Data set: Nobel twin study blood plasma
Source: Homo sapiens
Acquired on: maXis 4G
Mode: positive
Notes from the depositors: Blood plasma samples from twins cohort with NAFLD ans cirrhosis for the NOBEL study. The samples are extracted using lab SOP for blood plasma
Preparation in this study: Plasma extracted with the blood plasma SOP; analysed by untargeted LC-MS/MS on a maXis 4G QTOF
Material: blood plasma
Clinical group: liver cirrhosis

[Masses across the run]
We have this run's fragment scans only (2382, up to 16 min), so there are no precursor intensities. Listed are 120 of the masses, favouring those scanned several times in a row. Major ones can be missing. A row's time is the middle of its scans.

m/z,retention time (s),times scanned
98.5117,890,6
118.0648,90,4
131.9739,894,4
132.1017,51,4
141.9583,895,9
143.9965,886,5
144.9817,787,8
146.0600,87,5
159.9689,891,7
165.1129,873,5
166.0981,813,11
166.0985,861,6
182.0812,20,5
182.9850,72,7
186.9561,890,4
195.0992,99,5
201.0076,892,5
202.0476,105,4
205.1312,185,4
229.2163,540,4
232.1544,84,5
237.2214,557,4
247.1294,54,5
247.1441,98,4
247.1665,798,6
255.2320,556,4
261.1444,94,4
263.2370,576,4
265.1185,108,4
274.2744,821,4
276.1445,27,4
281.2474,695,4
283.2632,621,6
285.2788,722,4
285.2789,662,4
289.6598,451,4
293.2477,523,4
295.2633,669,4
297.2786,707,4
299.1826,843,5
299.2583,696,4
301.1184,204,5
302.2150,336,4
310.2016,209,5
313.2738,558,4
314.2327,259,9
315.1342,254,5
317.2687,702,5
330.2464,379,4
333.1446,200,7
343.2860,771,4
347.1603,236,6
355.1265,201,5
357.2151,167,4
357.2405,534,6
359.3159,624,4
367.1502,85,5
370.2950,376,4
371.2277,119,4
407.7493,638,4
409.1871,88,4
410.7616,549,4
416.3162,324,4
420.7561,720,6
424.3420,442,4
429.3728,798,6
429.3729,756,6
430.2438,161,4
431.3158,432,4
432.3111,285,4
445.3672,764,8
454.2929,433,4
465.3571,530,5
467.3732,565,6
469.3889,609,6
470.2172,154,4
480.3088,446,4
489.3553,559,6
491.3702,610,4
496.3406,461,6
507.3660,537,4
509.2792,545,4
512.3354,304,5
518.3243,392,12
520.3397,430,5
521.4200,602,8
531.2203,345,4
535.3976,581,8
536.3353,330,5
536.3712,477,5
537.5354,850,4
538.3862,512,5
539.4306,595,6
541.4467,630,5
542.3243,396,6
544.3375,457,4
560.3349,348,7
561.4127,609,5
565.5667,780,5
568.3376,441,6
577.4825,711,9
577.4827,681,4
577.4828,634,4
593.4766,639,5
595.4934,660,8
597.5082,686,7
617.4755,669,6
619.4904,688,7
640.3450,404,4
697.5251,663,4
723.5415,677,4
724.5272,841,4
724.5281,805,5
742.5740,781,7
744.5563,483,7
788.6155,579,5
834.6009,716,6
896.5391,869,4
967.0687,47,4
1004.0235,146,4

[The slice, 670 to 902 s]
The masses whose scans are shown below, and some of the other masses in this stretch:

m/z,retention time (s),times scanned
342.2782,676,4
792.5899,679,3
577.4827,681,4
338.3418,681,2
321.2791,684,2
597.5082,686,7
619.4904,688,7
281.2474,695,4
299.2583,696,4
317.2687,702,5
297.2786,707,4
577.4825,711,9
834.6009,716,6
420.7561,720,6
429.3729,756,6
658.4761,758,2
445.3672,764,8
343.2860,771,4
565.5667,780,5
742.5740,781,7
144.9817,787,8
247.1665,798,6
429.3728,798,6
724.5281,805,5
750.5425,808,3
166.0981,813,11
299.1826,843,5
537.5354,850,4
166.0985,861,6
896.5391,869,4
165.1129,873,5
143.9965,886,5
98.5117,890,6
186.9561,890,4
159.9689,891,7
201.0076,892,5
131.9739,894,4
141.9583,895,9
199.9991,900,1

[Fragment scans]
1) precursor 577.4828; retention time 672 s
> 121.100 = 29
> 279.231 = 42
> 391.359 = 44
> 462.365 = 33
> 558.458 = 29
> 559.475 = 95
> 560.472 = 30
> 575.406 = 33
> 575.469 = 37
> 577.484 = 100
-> Tentative composition C36H65O5+.

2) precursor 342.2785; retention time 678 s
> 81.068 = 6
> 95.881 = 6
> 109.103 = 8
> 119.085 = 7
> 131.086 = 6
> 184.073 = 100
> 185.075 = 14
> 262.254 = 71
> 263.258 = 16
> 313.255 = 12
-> Fragments with one fitting formula: 131.086 C10H11+, 119.085 C9H11+.

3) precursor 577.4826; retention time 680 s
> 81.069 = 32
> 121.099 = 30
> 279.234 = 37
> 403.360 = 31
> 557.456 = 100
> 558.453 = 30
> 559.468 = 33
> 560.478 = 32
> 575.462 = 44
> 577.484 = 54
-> Tentative composition C36H65O5+. This scan alone may not settle the call.

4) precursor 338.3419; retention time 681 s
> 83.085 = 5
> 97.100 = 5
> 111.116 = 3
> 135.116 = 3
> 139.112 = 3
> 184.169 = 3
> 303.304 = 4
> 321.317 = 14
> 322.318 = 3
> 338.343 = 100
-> Tentatively the lipid FA 22:1 amide (C22H43NO, [M+H]+).
Peak assignments: 83.085 = C6H11+; 97.100 = C7H13+; 111.116 = C8H15+; 135.116 = C10H15+; 139.112 = C9H15O+ (loss of C13H29N); 184.169 = C11H22NO+ (loss of C11H22); 303.304 = C22H39+ (loss of H2O + NH3); 338.343 = precursor

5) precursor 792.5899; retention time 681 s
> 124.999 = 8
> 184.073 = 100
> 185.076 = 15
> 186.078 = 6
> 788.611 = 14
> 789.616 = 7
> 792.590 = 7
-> Likely formula C46H82NO7P ([M+H]+, ion C46H83NO7P+). Class: Glycerophospholipids.
Peak assignments: 124.999 = C2H6O4P+; 184.073 = C5H15NO4P+; 792.590 = precursor

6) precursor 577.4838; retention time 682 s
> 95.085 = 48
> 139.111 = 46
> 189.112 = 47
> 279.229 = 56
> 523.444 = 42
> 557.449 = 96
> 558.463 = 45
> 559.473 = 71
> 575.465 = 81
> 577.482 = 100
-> Tentative composition C36H65O5+. This scan alone may not settle the call.

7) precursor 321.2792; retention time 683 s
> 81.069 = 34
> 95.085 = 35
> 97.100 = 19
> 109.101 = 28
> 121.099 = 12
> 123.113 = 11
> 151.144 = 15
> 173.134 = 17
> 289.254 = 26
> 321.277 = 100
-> Likely formula C21H36O2 ([M+H]+, ion C21H37O2+).

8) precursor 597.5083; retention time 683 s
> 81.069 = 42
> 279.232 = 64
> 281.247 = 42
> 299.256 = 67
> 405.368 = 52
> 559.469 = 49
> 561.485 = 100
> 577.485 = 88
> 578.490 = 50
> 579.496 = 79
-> Tentative composition C36H69O6+.

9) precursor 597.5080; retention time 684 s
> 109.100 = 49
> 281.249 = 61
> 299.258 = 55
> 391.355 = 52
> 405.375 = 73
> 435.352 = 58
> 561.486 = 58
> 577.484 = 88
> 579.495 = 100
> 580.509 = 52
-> Tentative composition C36H69O6+.

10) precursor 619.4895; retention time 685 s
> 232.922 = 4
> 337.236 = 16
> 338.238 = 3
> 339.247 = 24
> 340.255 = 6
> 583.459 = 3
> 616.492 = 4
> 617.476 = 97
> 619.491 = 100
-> Tentative composition C36H68NaO6+. This scan alone may not settle the call.

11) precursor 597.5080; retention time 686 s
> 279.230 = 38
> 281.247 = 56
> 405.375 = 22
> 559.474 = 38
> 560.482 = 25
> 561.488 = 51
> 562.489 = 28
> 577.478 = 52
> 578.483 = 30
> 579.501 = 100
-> Composition C36H69O6+; not identified further. This scan alone may not settle the call.

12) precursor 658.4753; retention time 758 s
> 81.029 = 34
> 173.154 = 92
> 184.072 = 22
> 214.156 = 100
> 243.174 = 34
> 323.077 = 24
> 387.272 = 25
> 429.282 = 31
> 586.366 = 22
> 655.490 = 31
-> No annotation.

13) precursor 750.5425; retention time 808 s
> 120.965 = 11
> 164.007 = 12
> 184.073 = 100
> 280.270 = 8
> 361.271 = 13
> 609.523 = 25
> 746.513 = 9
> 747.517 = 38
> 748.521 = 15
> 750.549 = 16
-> Tentative composition C43H77NO7P+. Class: Glycerophospholipids.
Peak assignments: 184.073 = C5H15NO4P+; 609.523 = C41H69O3+ (loss of C2H8NO4P); 750.549 = precursor

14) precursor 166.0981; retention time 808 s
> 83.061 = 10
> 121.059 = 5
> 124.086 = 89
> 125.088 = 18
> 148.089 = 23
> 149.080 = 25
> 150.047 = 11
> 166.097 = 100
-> Tentative composition C8H12N3O+. This scan alone may not settle the call.

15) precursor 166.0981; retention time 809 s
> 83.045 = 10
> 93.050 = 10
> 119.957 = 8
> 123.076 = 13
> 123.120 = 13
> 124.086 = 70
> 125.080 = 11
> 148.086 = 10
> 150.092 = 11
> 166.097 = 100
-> Tentative composition C8H12N3O+. This scan alone may not settle the call.

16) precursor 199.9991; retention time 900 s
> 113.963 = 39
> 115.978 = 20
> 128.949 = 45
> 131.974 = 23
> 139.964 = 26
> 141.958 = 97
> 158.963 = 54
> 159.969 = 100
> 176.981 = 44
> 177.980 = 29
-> Likely inorganic or metal-containing ion.

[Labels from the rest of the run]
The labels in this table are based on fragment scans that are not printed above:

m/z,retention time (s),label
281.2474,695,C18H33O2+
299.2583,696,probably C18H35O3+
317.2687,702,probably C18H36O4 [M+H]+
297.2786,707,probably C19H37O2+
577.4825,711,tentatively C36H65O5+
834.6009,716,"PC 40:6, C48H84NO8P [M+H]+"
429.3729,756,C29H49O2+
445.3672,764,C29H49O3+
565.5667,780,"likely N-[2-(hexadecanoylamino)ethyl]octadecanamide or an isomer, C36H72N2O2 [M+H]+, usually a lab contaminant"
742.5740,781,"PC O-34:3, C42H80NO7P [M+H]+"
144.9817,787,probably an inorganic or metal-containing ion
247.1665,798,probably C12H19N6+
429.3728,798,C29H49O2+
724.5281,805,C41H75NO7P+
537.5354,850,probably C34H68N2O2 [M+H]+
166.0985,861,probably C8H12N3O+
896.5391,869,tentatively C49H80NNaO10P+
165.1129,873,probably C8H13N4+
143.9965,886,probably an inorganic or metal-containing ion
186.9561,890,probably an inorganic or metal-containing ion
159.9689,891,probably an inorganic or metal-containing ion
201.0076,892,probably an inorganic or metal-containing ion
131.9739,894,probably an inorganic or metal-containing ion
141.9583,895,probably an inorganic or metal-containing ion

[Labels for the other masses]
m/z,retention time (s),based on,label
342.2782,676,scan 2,unlabelled
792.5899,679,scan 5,probably C46H82NO7P [M+H]+
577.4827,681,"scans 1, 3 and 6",tentatively C36H65O5+
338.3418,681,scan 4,"tentatively FA 22:1 amide, C22H43NO [M+H]+, usually a lab contaminant"
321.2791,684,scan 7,probably C21H36O2 [M+H]+
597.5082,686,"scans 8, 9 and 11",tentatively C36H69O6+
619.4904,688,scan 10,tentatively C36H68NaO6+
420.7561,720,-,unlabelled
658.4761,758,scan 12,unlabelled
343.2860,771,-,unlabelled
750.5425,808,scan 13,tentatively C43H77NO7P+
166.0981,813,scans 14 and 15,tentatively C8H12N3O+
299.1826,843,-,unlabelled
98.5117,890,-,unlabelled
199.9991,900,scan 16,probably an inorganic or metal-containing ion